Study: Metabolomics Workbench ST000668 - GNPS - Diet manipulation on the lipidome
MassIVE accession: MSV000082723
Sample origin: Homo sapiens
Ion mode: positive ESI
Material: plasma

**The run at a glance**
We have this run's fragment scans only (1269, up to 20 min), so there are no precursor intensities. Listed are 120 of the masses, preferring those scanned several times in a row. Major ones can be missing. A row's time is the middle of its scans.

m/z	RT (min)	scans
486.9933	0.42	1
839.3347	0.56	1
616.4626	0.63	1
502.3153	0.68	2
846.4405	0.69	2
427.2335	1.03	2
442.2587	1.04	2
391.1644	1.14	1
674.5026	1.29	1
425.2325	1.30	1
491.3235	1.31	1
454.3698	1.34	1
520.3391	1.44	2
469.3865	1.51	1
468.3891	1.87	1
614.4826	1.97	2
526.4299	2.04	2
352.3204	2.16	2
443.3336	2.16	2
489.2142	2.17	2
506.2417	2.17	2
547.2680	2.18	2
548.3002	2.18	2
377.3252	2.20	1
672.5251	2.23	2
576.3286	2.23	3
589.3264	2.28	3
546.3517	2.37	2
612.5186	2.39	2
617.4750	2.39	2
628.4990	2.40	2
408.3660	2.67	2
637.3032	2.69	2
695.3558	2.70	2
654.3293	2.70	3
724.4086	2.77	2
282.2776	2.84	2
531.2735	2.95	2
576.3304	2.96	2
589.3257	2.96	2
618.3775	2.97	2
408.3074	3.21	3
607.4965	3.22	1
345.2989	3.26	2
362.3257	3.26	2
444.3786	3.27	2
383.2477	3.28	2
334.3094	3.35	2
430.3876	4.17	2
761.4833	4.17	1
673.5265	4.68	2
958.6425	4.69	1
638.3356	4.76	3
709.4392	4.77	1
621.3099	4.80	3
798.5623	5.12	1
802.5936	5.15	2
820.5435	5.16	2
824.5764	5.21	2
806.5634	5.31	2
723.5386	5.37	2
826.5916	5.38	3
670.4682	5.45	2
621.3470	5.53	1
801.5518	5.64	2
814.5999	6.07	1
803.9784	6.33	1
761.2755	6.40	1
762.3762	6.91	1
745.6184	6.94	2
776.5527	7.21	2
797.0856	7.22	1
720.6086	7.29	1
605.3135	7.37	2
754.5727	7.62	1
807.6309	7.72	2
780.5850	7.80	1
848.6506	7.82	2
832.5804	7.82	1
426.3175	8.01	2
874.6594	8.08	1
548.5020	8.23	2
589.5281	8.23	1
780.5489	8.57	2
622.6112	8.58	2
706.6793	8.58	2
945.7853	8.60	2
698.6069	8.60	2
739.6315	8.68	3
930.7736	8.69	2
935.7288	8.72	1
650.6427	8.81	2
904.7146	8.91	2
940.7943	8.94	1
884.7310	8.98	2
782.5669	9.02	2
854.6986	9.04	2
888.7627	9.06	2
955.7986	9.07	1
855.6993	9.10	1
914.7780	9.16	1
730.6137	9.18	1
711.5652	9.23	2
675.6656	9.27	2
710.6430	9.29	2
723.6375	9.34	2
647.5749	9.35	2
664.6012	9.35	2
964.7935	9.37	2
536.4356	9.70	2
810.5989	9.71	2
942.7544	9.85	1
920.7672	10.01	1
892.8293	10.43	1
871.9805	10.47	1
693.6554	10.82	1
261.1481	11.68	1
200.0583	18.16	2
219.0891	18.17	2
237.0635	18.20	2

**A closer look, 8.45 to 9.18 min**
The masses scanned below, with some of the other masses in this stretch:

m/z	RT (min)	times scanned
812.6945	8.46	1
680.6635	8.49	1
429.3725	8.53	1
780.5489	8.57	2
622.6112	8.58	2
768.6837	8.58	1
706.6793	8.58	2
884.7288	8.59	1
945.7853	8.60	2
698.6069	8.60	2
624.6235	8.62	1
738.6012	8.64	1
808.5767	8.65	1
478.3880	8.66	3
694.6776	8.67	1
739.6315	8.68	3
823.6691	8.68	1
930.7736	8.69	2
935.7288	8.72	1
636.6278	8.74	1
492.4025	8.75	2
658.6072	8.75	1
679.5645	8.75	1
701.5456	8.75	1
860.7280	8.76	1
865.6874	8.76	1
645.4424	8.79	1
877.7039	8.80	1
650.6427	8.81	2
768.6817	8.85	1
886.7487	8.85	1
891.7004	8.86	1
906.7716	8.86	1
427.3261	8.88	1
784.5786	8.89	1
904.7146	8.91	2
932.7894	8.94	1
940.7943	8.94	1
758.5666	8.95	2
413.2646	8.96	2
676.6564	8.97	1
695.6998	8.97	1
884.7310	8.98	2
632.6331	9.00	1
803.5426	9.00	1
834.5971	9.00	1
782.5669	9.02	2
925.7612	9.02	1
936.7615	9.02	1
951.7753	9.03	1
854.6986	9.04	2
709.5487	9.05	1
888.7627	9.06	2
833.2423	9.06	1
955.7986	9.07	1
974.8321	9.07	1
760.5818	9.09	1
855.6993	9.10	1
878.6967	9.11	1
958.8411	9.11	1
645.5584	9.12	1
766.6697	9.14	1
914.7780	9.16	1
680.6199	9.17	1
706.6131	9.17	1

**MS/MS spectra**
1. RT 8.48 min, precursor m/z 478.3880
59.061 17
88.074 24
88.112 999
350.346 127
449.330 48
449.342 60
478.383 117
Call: Best ion formula, uncertain: C29H52NO4+. A better scan would help confirm this. Confidence 0.70.
Fragment ions:
  88.112 C5H14N+
  478.383 C29H52NO4+ precursor

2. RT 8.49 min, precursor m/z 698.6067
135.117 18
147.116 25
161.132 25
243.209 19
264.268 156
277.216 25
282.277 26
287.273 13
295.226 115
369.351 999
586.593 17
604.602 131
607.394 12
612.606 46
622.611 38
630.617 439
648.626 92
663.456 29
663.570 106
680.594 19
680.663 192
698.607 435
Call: Composition C45H80NO4+; not identified further. Confidence 0.95.
Fragment ions:
  264.268 C18H34N+
  295.226 C18H31O3+
  369.351 C27H45+
  612.606 C42H78NO+
  663.570 C45H75O3+
  698.607 C45H80NO4+ precursor

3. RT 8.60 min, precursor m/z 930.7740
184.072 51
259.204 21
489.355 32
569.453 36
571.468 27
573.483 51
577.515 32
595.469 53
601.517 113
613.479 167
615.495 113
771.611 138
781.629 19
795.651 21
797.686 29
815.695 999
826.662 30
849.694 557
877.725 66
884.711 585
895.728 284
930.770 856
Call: Composition C57H104NO8+; not identified further. A better scan would help confirm this. Confidence 0.92.
Fragment ions:
  573.483 C37H65O4+
  601.517 C39H69O4+
  613.479 C39H65O5+
  615.495 C39H67O5+
  771.611 C48H83O7+
  815.695 C51H93NO6+•
  849.694 C55H93O6+
  877.725 C57H97O6+
  884.711 C55H96O8+•
  930.770 C57H104NO8+ precursor

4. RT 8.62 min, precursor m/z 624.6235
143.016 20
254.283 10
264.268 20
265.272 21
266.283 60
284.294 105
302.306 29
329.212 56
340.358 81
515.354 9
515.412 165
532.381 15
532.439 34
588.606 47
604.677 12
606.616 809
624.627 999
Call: C40H81NO3, [M+H]+: Cer 40:0;O2 or an isomer (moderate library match). Compound class: ceramide.
Fragment ions:
  254.283 C17H36N+
  266.283 C18H36N+
  284.294 C18H38NO+
  302.306 C18H40NO2+
  340.358 C22H46NO+
  588.606 C40H78NO+
  606.616 C40H80NO2+
  624.627 C40H82NO3+ precursor

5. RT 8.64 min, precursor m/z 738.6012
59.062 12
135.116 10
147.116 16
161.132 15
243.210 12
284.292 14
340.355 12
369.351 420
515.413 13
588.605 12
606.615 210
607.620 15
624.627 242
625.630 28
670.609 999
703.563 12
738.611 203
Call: Best ion formula, uncertain: C47H80NO5+. Confidence 0.74.
Fragment ions:
  369.351 C27H45+

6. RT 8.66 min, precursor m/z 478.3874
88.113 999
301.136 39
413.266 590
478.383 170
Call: Best ion formula, uncertain: C29H52NO4+. A better scan would help confirm this. Confidence 0.79.
Fragment ions:
  88.113 C5H14N+
  478.383 C29H52NO4+ precursor

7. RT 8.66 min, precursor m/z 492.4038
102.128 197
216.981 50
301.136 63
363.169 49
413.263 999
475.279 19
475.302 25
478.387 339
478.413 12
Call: Best ion formula, uncertain: C30H54NO4+. Possibly formed in the source. Some main peaks are unassigned, so the spectrum may be mixed.

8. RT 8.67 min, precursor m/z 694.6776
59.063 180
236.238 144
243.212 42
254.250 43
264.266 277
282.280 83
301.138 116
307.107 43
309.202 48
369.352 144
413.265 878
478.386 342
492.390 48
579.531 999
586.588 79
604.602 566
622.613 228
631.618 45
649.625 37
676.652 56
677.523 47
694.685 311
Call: Reads as inorganic or metal-containing ion. A better scan would help confirm this. Confidence 0.78.

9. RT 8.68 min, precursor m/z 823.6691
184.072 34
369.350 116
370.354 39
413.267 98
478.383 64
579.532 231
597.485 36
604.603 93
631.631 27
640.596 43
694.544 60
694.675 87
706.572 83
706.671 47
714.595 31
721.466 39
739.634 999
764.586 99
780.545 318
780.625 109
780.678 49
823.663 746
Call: Ion C46H93N2NaO6P+, likely [M+Na]+ of C46H93N2O6P; structure open. A better scan would help confirm this. Confidence 0.76.
Fragment ions:
  604.603 C40H78NO2+
  764.586 C43H84NNaO6P+
  780.625 C44H88NNaO6P+
  823.663 C46H93N2NaO6P+ precursor

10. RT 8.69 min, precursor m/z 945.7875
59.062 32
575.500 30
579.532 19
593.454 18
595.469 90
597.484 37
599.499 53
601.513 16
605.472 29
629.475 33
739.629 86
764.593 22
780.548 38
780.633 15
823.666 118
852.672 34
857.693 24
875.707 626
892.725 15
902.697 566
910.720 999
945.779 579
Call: Best ion formula, uncertain: C57H105N2O8+. This ion alone may not settle the call. Some main peaks are unassigned, so the spectrum may be mixed.

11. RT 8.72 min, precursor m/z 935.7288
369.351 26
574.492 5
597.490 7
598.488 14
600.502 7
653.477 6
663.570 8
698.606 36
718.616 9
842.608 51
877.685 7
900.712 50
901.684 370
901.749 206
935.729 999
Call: Best ion formula, uncertain: C57H100NaO8+.
Fragment ions:
  369.351 C27H45+
  935.729 C57H100NaO8+ precursor

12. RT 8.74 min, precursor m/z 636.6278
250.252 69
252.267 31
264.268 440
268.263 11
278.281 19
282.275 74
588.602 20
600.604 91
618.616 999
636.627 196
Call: Composition C41H82NO3+; not identified further. Confidence 1.00. Likely class: Sphingolipids.
Fragment ions:
  250.252 C17H32N+
  264.268 C18H34N+
  600.604 C41H78NO+
  618.616 C41H80NO2+
  636.627 C41H82NO3+ precursor

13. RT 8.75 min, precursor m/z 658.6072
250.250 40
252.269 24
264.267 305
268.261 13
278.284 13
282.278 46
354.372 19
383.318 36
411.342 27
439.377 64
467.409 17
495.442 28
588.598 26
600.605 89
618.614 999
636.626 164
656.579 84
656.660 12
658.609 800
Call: Ion C41H81NNaO3+, likely [M+Na]+ of C41H81NO3; structure open. Confidence 0.96. Likely class: Sphingolipids.
Fragment ions:
  250.250 C15H33NNa+
  264.267 C18H34N+
  282.278 C18H36NO+
  658.609 C41H81NNaO3+ precursor

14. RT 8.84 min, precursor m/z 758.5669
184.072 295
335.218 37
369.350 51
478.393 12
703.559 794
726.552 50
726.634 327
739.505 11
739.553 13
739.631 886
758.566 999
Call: Best ion formula, uncertain: C42H81NO8P+.

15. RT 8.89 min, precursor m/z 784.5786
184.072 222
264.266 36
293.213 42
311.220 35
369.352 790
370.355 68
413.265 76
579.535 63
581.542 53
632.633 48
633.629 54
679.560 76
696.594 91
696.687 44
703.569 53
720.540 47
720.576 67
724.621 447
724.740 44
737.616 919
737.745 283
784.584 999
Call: Best ion formula, uncertain: C44H83NO8P+. A better scan would help confirm this.

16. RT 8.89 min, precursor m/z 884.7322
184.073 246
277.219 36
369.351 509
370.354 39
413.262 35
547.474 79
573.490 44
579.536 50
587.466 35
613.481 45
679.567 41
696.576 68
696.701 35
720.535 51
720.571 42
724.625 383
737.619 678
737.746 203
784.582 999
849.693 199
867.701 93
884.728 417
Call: Best ion formula, uncertain: C55H98NO7+. A better scan would help confirm this. Confidence 0.78.
Fragment ions:
  369.351 C27H45+
  573.490 C37H65O4+
  613.481 C39H65O5+
  679.567 C45H75O4+
  696.576 C41H78NO7+
  720.571 C43H78NO7+
  724.625 C47H82NO4+
  737.619 C52H81O2+
  849.693 C55H93O6+
  867.701 C55H95O7+
  884.728 C55H98NO7+ precursor

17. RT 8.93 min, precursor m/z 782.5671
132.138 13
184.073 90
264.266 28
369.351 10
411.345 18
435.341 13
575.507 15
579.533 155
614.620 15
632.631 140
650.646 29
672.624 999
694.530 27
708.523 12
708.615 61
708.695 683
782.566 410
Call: Best ion formula, uncertain: C44H81NO8P+. Some main peaks are unassigned, so the spectrum may be mixed.

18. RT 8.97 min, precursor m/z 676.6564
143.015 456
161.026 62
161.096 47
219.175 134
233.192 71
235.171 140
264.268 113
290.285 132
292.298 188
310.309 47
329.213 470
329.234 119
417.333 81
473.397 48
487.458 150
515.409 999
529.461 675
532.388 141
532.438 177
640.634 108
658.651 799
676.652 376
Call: Best ion formula, uncertain: C44H86NO3+. A better scan would help confirm this. Some main peaks are unassigned, so the spectrum may be mixed.

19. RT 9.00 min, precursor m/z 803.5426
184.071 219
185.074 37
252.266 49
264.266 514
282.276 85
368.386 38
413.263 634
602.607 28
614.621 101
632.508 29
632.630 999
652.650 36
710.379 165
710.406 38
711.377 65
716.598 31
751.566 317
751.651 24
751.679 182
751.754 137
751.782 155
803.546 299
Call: Best ion formula, uncertain: C48H76NaO8+. Some main peaks are unassigned, so the spectrum may be mixed.

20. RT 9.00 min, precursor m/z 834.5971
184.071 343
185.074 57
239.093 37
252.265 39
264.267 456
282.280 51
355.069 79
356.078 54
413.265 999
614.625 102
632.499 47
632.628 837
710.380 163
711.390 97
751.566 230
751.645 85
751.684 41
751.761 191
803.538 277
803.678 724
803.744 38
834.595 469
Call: A weak lead: PC 40:6, C48H84NO8P, [M+H]+. A better scan would help confirm this. Confidence 0.69.
Fragment ions:
  264.267 C18H34N+
  282.280 C18H36NO+
  614.625 C42H80NO+
  632.499 C35H71NO6P+
  751.566 C47H78NO4P+•
  834.595 C48H85NO8P+ precursor

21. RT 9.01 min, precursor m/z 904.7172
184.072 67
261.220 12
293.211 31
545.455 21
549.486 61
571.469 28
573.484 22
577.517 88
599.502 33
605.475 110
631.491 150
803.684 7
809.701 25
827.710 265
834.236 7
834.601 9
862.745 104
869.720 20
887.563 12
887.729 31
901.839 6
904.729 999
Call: Best ion formula, uncertain: C54H99NO7P+. A better scan would help confirm this.

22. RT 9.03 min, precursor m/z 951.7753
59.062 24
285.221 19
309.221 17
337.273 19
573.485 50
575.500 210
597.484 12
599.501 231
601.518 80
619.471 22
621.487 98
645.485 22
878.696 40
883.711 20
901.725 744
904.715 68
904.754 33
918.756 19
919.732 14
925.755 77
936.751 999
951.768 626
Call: Best ion formula, uncertain: C59H103N2O7+. This ion alone may not settle the call. Confidence 0.89.
Fragment ions:
  601.518 C39H69O4+
  621.487 C41H65O4+
  925.755 C57H101N2O7+
  936.751 C58H100N2O7+•
  951.768 C59H103N2O7+ precursor

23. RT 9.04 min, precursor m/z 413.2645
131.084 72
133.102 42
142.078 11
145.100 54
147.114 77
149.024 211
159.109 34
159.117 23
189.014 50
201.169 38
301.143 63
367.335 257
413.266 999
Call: Best ion formula, uncertain: C24H38NaO4+. A better scan would help confirm this.

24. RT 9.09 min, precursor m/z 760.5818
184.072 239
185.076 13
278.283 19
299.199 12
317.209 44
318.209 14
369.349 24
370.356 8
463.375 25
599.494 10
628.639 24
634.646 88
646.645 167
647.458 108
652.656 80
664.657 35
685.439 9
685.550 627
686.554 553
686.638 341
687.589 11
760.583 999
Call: Likely the lipid PC 34:1 (C42H82NO8P, [M+H]+).

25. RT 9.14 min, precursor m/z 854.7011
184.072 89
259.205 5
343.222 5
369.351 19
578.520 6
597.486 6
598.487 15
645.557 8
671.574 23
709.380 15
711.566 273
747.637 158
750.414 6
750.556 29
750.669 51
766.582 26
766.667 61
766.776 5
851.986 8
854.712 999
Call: Best ion formula, uncertain: C50H97NO7P+. A better scan would help confirm this. Confidence 0.64.
Fragment ions:
  184.072 C5H15NO4P+
  369.351 C27H45+
  671.574 C40H80O5P+
  711.566 C42H80O6P+
  747.637 C47H88O4P+

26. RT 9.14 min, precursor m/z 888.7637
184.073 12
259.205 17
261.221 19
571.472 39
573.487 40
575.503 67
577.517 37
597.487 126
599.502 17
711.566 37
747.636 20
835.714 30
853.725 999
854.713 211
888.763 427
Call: Ion C55H102NO7+, likely [M+NH4]+ of C55H98O7; structure open. Confidence 0.96. Likely class: Glycerolipids.
Fragment ions:
  573.487 C37H65O4+
  575.503 C37H67O4+
  853.725 C55H97O6+
  888.763 C55H102NO7+ precursor

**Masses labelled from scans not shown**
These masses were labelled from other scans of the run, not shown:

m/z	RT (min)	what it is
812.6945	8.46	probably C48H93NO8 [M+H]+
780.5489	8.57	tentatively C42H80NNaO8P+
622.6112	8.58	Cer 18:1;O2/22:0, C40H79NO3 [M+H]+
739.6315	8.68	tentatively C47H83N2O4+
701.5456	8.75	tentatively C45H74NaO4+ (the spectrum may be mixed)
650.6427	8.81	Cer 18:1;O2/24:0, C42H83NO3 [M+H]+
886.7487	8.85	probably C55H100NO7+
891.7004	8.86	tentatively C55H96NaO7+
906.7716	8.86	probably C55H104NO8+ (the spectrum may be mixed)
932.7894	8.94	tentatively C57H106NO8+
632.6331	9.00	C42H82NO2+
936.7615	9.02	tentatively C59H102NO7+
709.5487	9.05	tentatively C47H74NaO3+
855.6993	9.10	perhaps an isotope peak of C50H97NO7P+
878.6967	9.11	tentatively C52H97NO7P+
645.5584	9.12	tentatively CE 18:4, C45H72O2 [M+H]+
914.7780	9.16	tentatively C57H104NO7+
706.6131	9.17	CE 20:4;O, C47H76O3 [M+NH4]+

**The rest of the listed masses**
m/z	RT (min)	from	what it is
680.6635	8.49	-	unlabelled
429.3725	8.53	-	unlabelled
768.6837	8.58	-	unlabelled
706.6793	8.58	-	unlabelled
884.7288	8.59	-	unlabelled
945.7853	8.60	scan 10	tentatively C57H105N2O8+ (the spectrum may be mixed)
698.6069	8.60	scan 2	C45H80NO4+
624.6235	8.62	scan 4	tentatively Cer 40:0;O2 or an isomer, C40H81NO3 [M+H]+
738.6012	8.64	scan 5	tentatively C47H80NO5+
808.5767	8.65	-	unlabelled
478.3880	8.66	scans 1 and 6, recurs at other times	tentatively C29H52NO4+ (perhaps background, or a peak's tail)
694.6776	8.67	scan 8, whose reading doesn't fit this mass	unlabelled
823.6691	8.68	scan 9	probably C46H93N2O6P [M+Na]+
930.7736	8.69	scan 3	probably C57H104NO8+
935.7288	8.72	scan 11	tentatively C57H100NaO8+
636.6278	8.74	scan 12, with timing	probably [M+H]+ of the molecule that gives 658.6072 (C41H81NO3)
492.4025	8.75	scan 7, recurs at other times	tentatively C30H54NO4+ (the spectrum may be mixed) (perhaps background, or a peak's tail)
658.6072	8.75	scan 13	probably C41H81NO3 [M+Na]+
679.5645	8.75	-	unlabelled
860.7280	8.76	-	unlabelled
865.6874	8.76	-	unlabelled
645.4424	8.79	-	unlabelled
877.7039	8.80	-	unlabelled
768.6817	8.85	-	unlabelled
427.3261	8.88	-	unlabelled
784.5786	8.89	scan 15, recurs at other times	tentatively C44H83NO8P+ (perhaps background, or a peak's tail)
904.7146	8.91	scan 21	tentatively C54H99NO7P+
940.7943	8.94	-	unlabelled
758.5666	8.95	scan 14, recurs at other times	tentatively C42H81NO8P+ (perhaps background, or a peak's tail)
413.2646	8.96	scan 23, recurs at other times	tentatively C24H38NaO4+ (perhaps background, or a peak's tail)
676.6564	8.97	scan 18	tentatively C44H86NO3+ (the spectrum may be mixed)
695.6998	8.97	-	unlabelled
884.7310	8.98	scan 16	tentatively C55H98NO7+
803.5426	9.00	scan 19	tentatively C48H76NaO8+ (the spectrum may be mixed)
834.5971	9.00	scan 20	tentatively PC 40:6, C48H84NO8P [M+H]+
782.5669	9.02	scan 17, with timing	tentatively C44H81NO8P+ (the spectrum may be mixed), though it may just be [M+Na]+ of the molecule that gives 760.5818 (likely PC 34:1)
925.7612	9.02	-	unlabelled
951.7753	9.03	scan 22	tentatively C59H103N2O7+
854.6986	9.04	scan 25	tentatively C50H97NO7P+
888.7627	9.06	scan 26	probably C55H98O7 [M+NH4]+
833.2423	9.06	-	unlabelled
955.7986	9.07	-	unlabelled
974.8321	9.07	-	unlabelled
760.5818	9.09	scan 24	likely PC 34:1, C42H82NO8P [M+H]+
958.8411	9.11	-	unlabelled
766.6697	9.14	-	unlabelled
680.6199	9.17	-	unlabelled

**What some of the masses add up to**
- At 8.75 min, 2 masses probably come from one molecule, C41H81NO3: 658.6072 [M+Na]+ and 636.6278 [M+H]+.